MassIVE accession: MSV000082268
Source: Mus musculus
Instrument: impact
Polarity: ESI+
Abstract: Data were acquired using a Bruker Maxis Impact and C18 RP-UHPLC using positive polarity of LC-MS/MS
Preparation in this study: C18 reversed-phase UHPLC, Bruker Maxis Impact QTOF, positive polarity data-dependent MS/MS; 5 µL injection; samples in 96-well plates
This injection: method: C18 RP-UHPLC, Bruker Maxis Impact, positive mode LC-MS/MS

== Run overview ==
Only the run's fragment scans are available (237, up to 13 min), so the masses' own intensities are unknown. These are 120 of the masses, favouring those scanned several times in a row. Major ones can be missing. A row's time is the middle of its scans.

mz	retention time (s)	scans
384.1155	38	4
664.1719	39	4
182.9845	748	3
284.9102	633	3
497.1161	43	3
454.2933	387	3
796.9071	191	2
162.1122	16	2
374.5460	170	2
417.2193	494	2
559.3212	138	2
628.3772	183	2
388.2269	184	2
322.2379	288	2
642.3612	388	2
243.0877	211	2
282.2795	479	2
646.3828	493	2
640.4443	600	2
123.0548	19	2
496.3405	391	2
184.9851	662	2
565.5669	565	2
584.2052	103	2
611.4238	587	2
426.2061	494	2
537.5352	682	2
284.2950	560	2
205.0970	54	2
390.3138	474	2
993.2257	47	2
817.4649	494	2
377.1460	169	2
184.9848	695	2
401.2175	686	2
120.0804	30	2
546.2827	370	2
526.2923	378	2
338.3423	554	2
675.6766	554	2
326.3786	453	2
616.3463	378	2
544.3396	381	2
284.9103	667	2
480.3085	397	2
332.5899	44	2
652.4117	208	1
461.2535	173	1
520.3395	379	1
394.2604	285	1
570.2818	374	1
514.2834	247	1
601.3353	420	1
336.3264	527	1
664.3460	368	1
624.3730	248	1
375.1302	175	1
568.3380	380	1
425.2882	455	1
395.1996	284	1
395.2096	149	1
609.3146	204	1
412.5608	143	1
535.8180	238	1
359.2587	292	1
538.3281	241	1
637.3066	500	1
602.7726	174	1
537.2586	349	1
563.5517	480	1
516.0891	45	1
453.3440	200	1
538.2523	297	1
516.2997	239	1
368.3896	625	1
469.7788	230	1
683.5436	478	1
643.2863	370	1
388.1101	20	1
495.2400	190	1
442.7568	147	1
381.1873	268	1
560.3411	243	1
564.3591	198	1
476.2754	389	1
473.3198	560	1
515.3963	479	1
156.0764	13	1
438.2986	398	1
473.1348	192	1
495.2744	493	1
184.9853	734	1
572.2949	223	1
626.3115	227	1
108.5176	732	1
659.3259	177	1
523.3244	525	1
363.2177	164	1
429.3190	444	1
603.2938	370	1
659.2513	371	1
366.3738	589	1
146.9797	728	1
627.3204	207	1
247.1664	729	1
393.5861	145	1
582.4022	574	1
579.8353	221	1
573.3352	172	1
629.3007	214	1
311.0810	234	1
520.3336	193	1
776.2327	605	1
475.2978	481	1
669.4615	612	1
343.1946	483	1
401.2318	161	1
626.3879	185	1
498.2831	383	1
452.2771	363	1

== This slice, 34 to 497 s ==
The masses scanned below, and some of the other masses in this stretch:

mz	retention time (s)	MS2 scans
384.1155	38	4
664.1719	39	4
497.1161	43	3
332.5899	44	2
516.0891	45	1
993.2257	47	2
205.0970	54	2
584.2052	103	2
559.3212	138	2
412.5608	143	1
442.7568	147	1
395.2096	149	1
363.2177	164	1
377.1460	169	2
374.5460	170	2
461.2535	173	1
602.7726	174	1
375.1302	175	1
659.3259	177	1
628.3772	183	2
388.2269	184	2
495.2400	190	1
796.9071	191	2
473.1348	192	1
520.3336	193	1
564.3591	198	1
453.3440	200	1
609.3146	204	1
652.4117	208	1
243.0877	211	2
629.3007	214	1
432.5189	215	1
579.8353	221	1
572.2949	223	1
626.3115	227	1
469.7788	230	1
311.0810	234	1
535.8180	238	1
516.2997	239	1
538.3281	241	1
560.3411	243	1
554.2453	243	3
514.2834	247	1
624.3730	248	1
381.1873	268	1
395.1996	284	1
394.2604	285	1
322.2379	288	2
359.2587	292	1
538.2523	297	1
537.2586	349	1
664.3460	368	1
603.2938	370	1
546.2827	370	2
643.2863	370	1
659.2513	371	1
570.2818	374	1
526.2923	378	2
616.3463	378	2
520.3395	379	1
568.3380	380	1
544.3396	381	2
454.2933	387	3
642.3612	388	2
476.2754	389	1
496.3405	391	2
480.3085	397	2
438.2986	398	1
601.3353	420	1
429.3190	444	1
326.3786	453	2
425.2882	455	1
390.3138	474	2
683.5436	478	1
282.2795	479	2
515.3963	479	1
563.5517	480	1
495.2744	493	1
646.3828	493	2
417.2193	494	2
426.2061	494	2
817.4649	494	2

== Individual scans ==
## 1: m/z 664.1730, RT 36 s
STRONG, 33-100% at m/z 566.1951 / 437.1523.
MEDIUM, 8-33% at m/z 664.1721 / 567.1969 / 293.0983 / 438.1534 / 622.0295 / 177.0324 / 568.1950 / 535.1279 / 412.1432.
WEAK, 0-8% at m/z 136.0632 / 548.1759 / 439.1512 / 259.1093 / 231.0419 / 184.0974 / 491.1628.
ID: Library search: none. No confident formula. Losses from the precursor: H3PO4 to 566.1951, C5H7NO3 to 535.1279.

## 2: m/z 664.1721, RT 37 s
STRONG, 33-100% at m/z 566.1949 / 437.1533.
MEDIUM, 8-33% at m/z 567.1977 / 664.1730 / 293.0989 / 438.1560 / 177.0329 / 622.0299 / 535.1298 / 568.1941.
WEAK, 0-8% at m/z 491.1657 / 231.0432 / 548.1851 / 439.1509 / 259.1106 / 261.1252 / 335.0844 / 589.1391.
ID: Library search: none. No confident formula. Losses from the precursor: H3PO4 to 566.1949, C5H7NO3 to 535.1298.

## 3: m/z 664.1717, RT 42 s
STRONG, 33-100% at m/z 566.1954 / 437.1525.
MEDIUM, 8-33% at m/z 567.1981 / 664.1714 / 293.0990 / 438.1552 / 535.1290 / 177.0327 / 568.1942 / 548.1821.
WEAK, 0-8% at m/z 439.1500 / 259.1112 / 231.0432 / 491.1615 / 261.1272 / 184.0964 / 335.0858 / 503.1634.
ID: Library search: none. No confident formula. Losses from the precursor: H3PO4 to 566.1954, C5H7NO3 to 535.1290.

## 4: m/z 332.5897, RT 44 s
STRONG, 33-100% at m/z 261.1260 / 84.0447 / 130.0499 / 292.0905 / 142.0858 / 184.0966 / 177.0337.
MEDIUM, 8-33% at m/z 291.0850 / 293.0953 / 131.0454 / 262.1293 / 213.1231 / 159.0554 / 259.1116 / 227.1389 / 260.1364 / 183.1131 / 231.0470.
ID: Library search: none. No confident formula. By mass alone: 130.0499 C5H8NO3+, 84.0447 C4H6NO+. Often a marker: 84.0447 (glutamate or glutamine fragment); isomers are possible.

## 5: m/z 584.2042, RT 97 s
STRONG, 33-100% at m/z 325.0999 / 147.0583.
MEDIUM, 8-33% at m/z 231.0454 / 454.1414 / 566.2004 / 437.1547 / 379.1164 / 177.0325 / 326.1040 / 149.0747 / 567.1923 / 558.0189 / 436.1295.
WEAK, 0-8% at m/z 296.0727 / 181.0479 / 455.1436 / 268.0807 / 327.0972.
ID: Tentative composition C21H38N5O10S2+.
Annotated peaks:
147.0583 C5H11N2OS+
149.0747 C5H13N2OS+
231.0454 C4H11N2O9+
268.0807 C12H14NO6+
379.1164 C14H23N2O8S+
454.1414 C15H28N5O7S2+

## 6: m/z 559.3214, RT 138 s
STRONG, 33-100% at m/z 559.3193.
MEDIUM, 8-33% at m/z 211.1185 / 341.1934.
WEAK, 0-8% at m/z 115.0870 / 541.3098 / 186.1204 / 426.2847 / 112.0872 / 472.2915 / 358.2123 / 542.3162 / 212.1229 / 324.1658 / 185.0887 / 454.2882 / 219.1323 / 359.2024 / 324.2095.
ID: Ion C23H43N8O8+, likely [M+H]+ of C23H42N8O8; structure open.
Annotated peaks:
112.0872 C5H10N3+
115.0870 C5H11N2O+
211.1185 C9H15N4O2+
341.1934 C14H25N6O4+
358.2123 C20H28N3O3+
359.2024 C14H27N6O5+
541.3098 C23H41N8O7+
542.3162 C23H42N8O7+•
559.3193 C23H43N8O8+ (precursor)

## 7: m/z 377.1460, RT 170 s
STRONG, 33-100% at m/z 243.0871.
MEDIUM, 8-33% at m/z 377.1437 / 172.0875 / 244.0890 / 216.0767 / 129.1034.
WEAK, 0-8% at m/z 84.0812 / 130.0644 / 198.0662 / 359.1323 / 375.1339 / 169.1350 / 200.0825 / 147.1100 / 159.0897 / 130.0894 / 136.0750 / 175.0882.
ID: Likely Riboflavin, Cc1cc2nc3c(=O)[nH]c(=O)nc-3n(CC(O)C(O)C(O)CO)c2cc1C (C17H20N4O6, [M+H]+). Likely class: Pteridines and derivatives.
Annotated peaks:
84.0812 C5H10N+
130.0644 C9H8N+
172.0875 C10H10N3+
198.0662 C11H8N3O+
216.0767 C11H10N3O2+
243.0871 C12H11N4O2+ (*n1c2nc(=O)[nH]c(=O)c-2nc2cc(C)c(C)cc21)
377.1437 C17H21N4O6+ (precursor)
Ranked candidates for C17H20N4O6 [M+H]+:
Riboflavin, Cc1cc2nc3c(=O)[nH]c(=O)nc-3n(CC(O)C(O)C(O)CO)c2cc1C (90%)
something else (10%)

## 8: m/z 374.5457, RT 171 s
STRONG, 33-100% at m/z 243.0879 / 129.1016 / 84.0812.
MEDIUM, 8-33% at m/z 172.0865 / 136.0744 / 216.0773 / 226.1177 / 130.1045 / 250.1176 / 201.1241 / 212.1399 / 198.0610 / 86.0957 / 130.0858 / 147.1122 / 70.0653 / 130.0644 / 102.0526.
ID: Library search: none. No confident formula. By mass alone: 172.0865 C10H10N3+, 147.1122 C6H15N2O2+, 130.0858 C6H12NO2+, 130.0644 C9H8N+, 86.0957 C5H12N+, 84.0812 C5H10N+, 70.0653 C4H8N+. Often a marker: 84.0812 (lysine or pipecolate immonium); isomers are possible.

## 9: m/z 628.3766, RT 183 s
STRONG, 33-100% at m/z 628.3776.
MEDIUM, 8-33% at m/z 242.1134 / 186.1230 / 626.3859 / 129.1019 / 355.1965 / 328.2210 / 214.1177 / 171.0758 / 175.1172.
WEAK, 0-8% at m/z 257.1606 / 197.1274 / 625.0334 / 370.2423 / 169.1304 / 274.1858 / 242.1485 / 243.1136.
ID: Ion C27H50N9O8+, likely [M+H]+ of C27H49N9O8; structure open. This scan alone may not settle the call.
Annotated peaks:
129.1019 C6H13N2O+
171.0758 C7H11N2O3+
186.1230 C8H16N3O2+
197.1274 C10H17N2O2+
214.1177 C9H16N3O3+
242.1134 C10H16N3O4+
257.1606 C11H21N4O3+
355.1965 C16H27N4O5+
370.2423 C16H36NO8+
628.3776 C27H50N9O8+ (precursor)

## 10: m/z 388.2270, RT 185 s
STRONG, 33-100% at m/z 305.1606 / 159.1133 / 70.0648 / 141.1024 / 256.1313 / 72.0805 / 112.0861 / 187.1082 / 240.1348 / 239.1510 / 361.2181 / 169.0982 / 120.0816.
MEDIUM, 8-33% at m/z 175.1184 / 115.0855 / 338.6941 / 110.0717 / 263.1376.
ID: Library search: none. No confident formula. By mass alone: 141.1024 C7H13N2O+, 112.0861 C5H10N3+, 72.0805 C4H10N+, 70.0648 C4H8N+. Often a marker: 70.0648 (proline immonium); isomers are possible.

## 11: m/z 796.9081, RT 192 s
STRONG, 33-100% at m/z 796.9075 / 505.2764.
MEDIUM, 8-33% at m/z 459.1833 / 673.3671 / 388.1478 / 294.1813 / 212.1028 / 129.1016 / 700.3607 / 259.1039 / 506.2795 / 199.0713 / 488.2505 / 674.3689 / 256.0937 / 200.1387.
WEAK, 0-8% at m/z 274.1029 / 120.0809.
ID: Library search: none. No confident formula. By mass alone: 120.0809 C8H10N+. Often a marker: 120.0809 (phenylalanine immonium); isomers are possible.

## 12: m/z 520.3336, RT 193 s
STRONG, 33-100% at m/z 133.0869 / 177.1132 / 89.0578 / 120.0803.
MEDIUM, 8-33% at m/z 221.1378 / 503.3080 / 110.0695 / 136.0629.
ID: Ion formula C22H50NO12+; adduct and structure open. This scan alone may not settle the call.

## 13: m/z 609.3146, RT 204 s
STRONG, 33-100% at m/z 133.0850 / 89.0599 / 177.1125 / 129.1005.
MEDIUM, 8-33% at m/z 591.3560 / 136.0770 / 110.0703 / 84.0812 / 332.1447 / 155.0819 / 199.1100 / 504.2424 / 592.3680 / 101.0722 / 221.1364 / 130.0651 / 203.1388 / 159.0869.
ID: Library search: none. No confident formula. By mass alone: 130.0651 C9H8N+, 89.0599 C4H9O2+, 84.0812 C5H10N+. Often a marker: 89.0599 (polyethylene glycol unit); isomers are possible.

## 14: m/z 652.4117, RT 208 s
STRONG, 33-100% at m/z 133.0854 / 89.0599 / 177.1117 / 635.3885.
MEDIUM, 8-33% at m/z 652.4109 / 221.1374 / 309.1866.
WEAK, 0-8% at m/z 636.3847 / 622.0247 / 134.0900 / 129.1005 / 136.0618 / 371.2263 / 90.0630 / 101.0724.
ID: Likely HO-PEG14-OH, OCCOCCOCCOCCOCCOCCOCCOCCOCCOCCOCCOCCOCCOCCO (C28H58O15, [M+NH4]+). Likely class: Organooxygen compounds.
Annotated peaks:
89.0599 C4H9O2+ (*CCOCCO)
133.0854 C6H13O3+ (*CCOCCOCCO)
177.1117 C8H17O4+ (*CCOCCOCCOCCO)
221.1374 C10H21O5+ (*CCOCCOCCOCCOCCO)
371.2263 C16H35O9+ (*OCCOCCOCCOCCOCCOCCOCCOCCO)
652.4109 C28H62NO15+ (precursor)
Ranked candidates for C28H58O15 [M+NH4]+:
HO-PEG14-OH, OCCOCCOCCOCCOCCOCCOCCOCCOCCOCCOCCOCCOCCOCCO (84%)
something else (16%)

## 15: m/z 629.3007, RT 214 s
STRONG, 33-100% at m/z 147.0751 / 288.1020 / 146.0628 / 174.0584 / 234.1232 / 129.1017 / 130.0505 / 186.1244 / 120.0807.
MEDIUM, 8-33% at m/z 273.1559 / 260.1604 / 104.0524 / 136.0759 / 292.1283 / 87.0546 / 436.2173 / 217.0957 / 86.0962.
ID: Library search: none. No confident formula. By mass alone: 136.0759 C8H10NO+, 129.1017 C6H13N2O+, 120.0807 C8H10N+, 87.0546 C3H7N2O+, 86.0962 C5H12N+. Often a marker: 136.0759 (tyrosine immonium), 120.0807 (phenylalanine immonium), 86.0962 (leucine or isoleucine immonium); isomers are possible.

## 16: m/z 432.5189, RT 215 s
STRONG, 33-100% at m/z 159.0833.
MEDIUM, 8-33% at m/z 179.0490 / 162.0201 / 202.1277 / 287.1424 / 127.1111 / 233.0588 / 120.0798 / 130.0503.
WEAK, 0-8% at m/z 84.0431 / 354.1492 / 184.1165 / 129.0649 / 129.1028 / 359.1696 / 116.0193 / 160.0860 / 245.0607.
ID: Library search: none. No confident formula. By mass alone: 130.0503 C5H8NO3+, 129.0649 C5H9N2O2+.

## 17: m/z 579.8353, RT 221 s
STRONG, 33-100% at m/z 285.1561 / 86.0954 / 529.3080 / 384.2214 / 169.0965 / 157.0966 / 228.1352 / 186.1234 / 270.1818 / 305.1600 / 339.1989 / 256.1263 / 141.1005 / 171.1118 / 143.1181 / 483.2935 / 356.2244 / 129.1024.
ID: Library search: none. No confident formula. By mass alone: 143.1181 C7H15N2O+, 129.1024 C6H13N2O+.

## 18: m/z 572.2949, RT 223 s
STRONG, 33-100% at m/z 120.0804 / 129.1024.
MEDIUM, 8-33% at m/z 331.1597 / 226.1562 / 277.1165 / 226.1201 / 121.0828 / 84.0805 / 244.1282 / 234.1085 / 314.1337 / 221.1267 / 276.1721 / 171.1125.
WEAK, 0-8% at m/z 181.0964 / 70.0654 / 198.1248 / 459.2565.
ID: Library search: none. No confident formula. By mass alone: 171.1125 C8H15N2O2+, 129.1024 C6H13N2O+, 120.0804 C8H10N+, 84.0805 C5H10N+, 70.0654 C4H8N+. Often a marker: 120.0804 (phenylalanine immonium); isomers are possible.

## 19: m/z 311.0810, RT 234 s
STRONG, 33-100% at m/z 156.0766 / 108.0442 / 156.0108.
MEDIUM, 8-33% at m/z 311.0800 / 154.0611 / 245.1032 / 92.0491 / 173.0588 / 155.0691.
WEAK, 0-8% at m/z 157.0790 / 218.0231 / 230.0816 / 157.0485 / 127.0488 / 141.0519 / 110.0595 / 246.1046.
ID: Likely Sulfadimethoxine, COc1cc(NS(=O)(=O)c2ccc(N)cc2)nc(OC)n1 (C12H14N4O4S, [M+H]+). Likely class: Benzene and substituted derivatives.
Annotated peaks:
92.0491 C6H6N+ (*c1ccc(N)cc1)
108.0442 C6H6NO+
154.0611 C6H8N3O2+ (*Nc1cc(OC)nc(OC)n1)
156.0108 C6H6NO2S+ (*S(=O)(=O)c1ccc(N)cc1)
156.0766 C6H10N3O2+ (*Nc1cc(OC)nc(OC)n1)
157.0485 C7H9O4+
218.0231 C6H8N3O4S+ (*S(=O)(=O)Nc1cc(OC)nc(OC)n1)
245.1032 C12H13N4O2+
311.0800 C12H15N4O4S+ (precursor)
Ranked candidates for C12H14N4O4S [M+H]+:
Sulfadimethoxine, COc1cc(NS(=O)(=O)c2ccc(N)cc2)nc(OC)n1 (79%)
sulphamoprine, COc1cc(OC)nc(NS(=O)(=O)c2ccc(N)cc2)n1 (9%)
Sulfadoxine, COc1ncnc(NS(=O)(=O)c2ccc(N)cc2)c1OC (5%)
something else (7%)

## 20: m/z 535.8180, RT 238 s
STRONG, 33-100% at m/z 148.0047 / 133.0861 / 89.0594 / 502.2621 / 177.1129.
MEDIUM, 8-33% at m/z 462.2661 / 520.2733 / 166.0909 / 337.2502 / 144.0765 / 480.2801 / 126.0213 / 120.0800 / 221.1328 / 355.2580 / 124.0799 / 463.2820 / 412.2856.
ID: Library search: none. No confident formula. By mass alone: 144.0765 C5H10N3O2+, 133.0861 C6H13O3+, 120.0800 C8H10N+, 89.0594 C4H9O2+. Often a marker: 133.0861 (polyethylene glycol unit), 120.0800 (phenylalanine immonium), 89.0594 (polyethylene glycol unit); isomers are possible.

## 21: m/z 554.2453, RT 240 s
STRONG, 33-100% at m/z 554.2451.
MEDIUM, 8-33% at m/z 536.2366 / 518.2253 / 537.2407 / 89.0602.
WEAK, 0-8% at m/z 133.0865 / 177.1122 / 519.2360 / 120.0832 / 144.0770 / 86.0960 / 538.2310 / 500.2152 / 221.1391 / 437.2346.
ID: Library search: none. No confident formula. By mass alone: 89.0602 C4H9O2+, 86.0960 C5H12N+. Often a marker: 89.0602 (polyethylene glycol unit); isomers are possible.

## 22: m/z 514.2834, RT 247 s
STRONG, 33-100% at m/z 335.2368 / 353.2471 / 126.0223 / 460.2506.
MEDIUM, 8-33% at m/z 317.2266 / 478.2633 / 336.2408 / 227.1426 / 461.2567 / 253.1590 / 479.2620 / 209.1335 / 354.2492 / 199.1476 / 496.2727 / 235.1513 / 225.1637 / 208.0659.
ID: Likely 7-oxo-taurodeoxycholate, CC(CCC(=O)NCCS(=O)(=O)O)C1CCC2C3C(=O)CC4CC(O)CCC4(C)C3CC(O)C12C (C26H43NO7S, [M+H]+). Likely class: Steroids and steroid derivatives.
Annotated peaks:
126.0223 C2H8NO3S+
199.1476 C15H19+
225.1637 C17H21+
227.1426 C16H19O+
235.1513 C15H23S+
253.1590 C18H21O+
317.2266 C24H29+
335.2368 C24H31O+
353.2471 C24H33O2+
460.2506 C26H38NO4S+
478.2633 C26H40NO5S+
496.2727 C26H42NO6S+
Ranked candidates for C26H43NO7S [M+H]+:
7-oxo-taurodeoxycholate, CC(CCC(=O)NCCS(=O)(=O)O)C1CCC2C3C(=O)CC4CC(O)CCC4(C)C3CC(O)C12C (70%)
something else (30%)

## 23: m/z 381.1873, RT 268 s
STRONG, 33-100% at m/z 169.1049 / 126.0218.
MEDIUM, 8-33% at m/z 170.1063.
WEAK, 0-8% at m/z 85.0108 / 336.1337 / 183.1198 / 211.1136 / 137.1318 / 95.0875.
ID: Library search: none. Tentative formulas, best first: C16H33N2O4S2+, score 0.12.

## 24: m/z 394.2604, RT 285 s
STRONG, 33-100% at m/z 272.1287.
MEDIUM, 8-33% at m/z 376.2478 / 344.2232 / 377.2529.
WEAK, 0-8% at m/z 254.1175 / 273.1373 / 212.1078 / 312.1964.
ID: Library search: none. Tentative formulas, best first: C22H36NO5+, score 0.28.

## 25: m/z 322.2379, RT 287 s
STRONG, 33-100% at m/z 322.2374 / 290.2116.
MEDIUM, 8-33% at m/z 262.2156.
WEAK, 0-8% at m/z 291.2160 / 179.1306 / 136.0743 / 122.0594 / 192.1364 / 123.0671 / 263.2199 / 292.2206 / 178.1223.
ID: [M+H]+ of C19H31NO3; a weak lead is methyl 12-(5-hydroxy-6-methyl-2-pyridinyl)dodecanoate, COC(=O)CCCCCCCCCCCc1ccc(O)c(C)n1 or something close to it.
Annotated peaks:
122.0594 C7H8NO+
179.1306 C11H17NO+•
262.2156 C17H28NO+
290.2116 C18H28NO2+
322.2374 C19H32NO3+ (precursor)
Ranked candidates for C19H31NO3 [M+H]+:
methyl 12-(5-hydroxy-6-methyl-2-pyridinyl)dodecanoate, COC(=O)CCCCCCCCCCCc1ccc(O)c(C)n1 (27%)
something else (73%)

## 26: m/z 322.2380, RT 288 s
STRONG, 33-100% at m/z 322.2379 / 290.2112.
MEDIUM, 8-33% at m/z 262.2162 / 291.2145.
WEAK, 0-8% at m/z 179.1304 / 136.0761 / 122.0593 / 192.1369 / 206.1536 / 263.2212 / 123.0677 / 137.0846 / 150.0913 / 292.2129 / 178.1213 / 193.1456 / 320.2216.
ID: [M+H]+ of C19H31NO3; a weak lead is methyl 12-(5-hydroxy-6-methyl-2-pyridinyl)dodecanoate, COC(=O)CCCCCCCCCCCc1ccc(O)c(C)n1 or something close to it.
Annotated peaks:
122.0593 C7H8NO+
136.0761 C8H10NO+
179.1304 C11H17NO+•
206.1536 C13H20NO+
262.2162 C17H28NO+
290.2112 C18H28NO2+
322.2379 C19H32NO3+ (precursor)
Ranked candidates for C19H31NO3 [M+H]+:
methyl 12-(5-hydroxy-6-methyl-2-pyridinyl)dodecanoate, COC(=O)CCCCCCCCCCCc1ccc(O)c(C)n1 (27%)
something else (73%)

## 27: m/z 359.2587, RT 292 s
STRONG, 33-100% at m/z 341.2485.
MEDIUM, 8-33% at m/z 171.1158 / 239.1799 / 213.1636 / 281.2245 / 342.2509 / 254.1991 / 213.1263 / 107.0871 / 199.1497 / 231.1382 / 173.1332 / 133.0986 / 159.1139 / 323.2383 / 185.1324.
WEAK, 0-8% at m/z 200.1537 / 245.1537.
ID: Ion formula C23H35O3+; adduct and structure open.

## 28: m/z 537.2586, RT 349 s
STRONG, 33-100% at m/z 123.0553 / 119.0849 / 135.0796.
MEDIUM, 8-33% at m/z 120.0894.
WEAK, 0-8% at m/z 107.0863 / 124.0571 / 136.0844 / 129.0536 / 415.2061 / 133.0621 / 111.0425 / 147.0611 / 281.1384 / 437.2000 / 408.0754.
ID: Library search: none. No confident formula. By mass alone: 123.0553 C6H7N2O+, 119.0849 C9H11+.

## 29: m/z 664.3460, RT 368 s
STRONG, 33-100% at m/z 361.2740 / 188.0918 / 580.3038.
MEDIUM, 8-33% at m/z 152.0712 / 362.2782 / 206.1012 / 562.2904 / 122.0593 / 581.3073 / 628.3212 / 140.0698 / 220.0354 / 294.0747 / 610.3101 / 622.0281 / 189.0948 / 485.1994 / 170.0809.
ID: Ion C31H55NO12P+, likely [M+H]+ of C31H54NO12P; structure open.
Annotated peaks:
122.0593 C7H8NO+
140.0698 C7H10NO2+
152.0712 C8H10NO2+
170.0809 C8H12NO3+
188.0918 C8H14NO4+
206.1012 C8H16NO5+
220.0354 C11H8O5+•
294.0747 C17H12NO4+
361.2740 C23H37O3+
562.2904 C30H45NO7P+
580.3038 C30H47NO8P+
610.3101 C28H51O12P+•
628.3212 C31H51NO10P+
Ranked candidates for C31H54NO12P [M+H]+:
CCCCCC=CCC=CCC=CCC=CCCCC(=O)OC(CO)COP(=O)(O)OCCNCC1(O)OCC(O)C(O)C1O (in silico) (13%)
CCCCCC=CCC=CCC=CCC=CCCCC(=O)OCC(O)COP(=O)(O)OCCNCC1(O)OCC(O)C(O)C1O (in silico) (6%)
something else (81%)

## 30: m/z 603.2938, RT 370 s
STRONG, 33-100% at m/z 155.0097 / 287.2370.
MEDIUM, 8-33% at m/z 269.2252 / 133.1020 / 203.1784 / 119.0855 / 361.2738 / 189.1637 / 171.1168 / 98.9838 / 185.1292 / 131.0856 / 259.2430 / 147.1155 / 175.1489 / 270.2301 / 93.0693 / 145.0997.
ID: Tentative composition C29H48O11P+.
Annotated peaks:
93.0693 C7H9+
98.9838 H4O4P+
119.0855 C9H11+
131.0856 C10H11+
155.0097 C3H8O5P+
171.1168 C13H15+
189.1637 C14H21+
203.1784 C15H23+
269.2252 C20H29+
287.2370 C20H31O+
361.2738 C23H37O3+

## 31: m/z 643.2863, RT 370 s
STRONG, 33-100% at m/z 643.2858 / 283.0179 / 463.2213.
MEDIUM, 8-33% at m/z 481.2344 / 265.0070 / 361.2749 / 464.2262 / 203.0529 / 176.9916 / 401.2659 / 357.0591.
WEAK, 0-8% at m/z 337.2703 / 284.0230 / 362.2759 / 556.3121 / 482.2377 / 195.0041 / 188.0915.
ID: A weak lead: LPI 20:4, C29H49O12P, [M+Na]+.
Annotated peaks:
176.9916 C3H7NaO5P+
203.0529 C6H12NaO6+
265.0070 C6H11NaO8P+
283.0179 C6H13NaO9P+
337.2703 C19H38NaO3+
463.2213 C23H37NaO6P+
481.2344 C25H38O7P+
643.2858 C29H49NaO12P+ (precursor)

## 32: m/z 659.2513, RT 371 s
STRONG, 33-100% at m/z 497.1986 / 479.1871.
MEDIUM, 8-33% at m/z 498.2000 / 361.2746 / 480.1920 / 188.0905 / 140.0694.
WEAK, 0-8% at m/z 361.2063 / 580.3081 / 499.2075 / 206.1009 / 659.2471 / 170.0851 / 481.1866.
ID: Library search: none. No confident formula. Losses from the precursor: C6H10O5 to 497.1986, C6H12O6 to 479.1871.

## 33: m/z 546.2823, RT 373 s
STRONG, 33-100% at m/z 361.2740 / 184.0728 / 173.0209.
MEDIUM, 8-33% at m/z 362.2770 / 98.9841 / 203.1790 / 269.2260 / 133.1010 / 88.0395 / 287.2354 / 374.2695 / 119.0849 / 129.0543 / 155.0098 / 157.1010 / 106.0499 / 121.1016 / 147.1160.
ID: A weak lead: LPS 20:4, C26H44NO9P, [M+H]+.
Annotated peaks:
88.0395 C3H6NO2+
98.9841 H4O4P+
106.0499 C3H8NO3+
119.0849 C9H11+
121.1016 C9H13+
129.0543 C6H9O3+
133.1010 C10H13+
147.1160 C11H15+
155.0098 C3H8O5P+
157.1010 C12H13+
173.0209 C3H10O6P+
184.0728 C5H15NO4P+
203.1790 C15H23+
269.2260 C20H29+
287.2354 C20H31O+
361.2740 C23H37O3+
374.2695 C23H36NO3+

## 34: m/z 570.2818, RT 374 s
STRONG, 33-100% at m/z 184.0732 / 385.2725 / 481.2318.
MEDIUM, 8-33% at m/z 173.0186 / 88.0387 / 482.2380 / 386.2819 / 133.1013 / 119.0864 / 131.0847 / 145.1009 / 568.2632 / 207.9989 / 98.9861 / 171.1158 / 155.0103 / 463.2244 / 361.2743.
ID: Likely the lipid LPS 22:6 (C28H44NO9P, [M+H]+).
Annotated peaks:
88.0387 C3H6NO2+
131.0847 C10H11+
133.1013 C10H13+
145.1009 C11H13+
155.0103 C3H8O5P+
171.1158 C13H15+
184.0732 C5H15NO4P+
361.2743 C23H37O3+
385.2725 C25H37O3+
386.2819 C21H41NO3P+
463.2244 C25H36O6P+

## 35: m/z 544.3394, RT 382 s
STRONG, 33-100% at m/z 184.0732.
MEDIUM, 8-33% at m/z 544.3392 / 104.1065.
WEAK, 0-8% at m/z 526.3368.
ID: Likely the lipid LPC 20:4 (C28H50NO7P, [M+H]+).
Annotated peaks:
104.1065 C5H14NO+
184.0732 C5H15NO4P+
544.3392 C28H51NO7P+ (precursor)

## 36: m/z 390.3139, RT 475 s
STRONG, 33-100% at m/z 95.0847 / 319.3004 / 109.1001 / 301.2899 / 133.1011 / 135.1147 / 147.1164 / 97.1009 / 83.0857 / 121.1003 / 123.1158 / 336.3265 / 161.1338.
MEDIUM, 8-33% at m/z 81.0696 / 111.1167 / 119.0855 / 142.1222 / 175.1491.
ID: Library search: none. No confident formula. By mass alone: 147.1164 C11H15+, 142.1222 C8H16NO+, 133.1011 C10H13+, 121.1003 C9H13+, 119.0855 C9H11+, 111.1167 C8H15+, 97.1009 C7H13+, 95.0847 C7H11+, 83.0857 C6H11+, 81.0696 C6H9+.

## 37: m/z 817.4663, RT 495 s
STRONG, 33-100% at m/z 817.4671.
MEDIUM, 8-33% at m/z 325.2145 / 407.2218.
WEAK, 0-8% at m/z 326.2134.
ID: Ion C50H66NaO8+, likely [M+Na]+ of C50H66O8; structure open. This scan alone may not settle the call.
Annotated peaks:
407.2218 C26H31O4+
817.4671 C50H66NaO8+ (precursor)
Ranked candidates for C50H66O8 [M+Na]+:
CC(C)(C)c1cc(C(C)(CC(=O)OCCOC(=O)CC(C)(c2ccc(O)c(C(C)(C)C)c2)c2ccc(O)c(C(C)(C)C)c2)c2ccc(O)c(C(C)(C)C)c2)ccc1O (37%)
CC(C)(C)c1cc(O)ccc1C(C)(CC(=O)OCCOC(=O)CC(C)(c1ccc(O)cc1C(C)(C)C)c1ccc(O)cc1C(C)(C)C)c1ccc(O)cc1C(C)(C)C (5%)
something else (58%)

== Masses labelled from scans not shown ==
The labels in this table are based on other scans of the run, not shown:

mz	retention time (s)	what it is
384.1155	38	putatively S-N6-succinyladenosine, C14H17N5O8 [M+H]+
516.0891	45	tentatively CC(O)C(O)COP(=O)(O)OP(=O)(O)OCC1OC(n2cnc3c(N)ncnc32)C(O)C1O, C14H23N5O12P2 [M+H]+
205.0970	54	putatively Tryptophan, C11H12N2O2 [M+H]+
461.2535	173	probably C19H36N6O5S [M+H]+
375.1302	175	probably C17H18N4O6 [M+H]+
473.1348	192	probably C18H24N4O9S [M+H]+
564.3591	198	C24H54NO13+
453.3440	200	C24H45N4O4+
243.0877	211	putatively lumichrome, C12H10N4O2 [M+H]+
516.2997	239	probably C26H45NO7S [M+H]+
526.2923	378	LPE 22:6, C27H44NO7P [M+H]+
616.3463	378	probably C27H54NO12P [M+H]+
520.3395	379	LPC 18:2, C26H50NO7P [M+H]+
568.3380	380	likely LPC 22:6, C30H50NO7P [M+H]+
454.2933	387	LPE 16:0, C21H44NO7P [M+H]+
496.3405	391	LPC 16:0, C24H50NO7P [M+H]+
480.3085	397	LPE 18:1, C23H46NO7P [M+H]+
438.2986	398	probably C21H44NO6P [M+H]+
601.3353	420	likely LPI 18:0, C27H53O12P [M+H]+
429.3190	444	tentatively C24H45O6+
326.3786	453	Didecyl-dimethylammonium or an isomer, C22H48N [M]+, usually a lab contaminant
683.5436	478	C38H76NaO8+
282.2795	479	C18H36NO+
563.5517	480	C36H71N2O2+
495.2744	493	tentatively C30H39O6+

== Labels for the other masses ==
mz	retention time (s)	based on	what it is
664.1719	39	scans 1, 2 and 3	unknown
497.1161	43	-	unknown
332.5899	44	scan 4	unknown
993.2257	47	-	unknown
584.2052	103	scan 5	tentatively C21H38N5O10S2+
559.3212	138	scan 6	probably C23H42N8O8 [M+H]+
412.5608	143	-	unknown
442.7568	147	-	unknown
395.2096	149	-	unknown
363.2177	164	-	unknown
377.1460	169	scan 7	likely Riboflavin, C17H20N4O6 [M+H]+
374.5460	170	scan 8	unknown
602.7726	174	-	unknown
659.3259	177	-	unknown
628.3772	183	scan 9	probably C27H49N9O8 [M+H]+
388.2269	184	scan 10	unknown
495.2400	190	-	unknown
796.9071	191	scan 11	unknown
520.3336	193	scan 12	probably C22H50NO12+
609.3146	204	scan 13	unknown
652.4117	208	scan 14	likely HO-PEG14-OH, C28H58O15 [M+NH4]+, usually a lab contaminant
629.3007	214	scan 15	unknown
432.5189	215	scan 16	unknown
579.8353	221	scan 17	unknown
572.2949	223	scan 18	unknown
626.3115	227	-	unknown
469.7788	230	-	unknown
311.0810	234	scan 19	likely Sulfadimethoxine, C12H14N4O4S [M+H]+, often an added standard
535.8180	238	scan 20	unknown
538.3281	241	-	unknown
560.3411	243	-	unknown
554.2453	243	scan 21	unknown
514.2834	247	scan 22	likely 7-oxo-taurodeoxycholate, C26H43NO7S [M+H]+
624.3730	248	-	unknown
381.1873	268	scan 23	unknown
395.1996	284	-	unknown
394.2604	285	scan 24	unknown
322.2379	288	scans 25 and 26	tentatively methyl 12-(5-hydroxy-6-methyl-2-pyridinyl)dodecanoate or an isomer, C19H31NO3 [M+H]+
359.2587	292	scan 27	probably C23H35O3+
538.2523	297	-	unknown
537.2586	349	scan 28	unknown
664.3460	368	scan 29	probably C31H54NO12P [M+H]+
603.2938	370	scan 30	tentatively C29H48O11P+
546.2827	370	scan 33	tentatively LPS 20:4, C26H44NO9P [M+H]+
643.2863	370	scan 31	tentatively LPI 20:4, C29H49O12P [M+Na]+
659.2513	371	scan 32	unknown
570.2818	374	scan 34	likely LPS 22:6, C28H44NO9P [M+H]+
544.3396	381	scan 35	likely LPC 20:4, C28H50NO7P [M+H]+
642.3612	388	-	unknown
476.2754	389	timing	probably [M+Na]+ of the molecule that gives 454.2933 (LPE 16:0)
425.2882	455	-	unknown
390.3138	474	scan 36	unknown
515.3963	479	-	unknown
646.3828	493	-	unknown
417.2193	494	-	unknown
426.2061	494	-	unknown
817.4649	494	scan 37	probably C50H66O8 [M+Na]+

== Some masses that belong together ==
- At 387 s, 2 masses probably come from one molecule, LPE 16:0 (C21H44NO7P): 454.2933 [M+H]+ and 476.2754 [M+Na]+.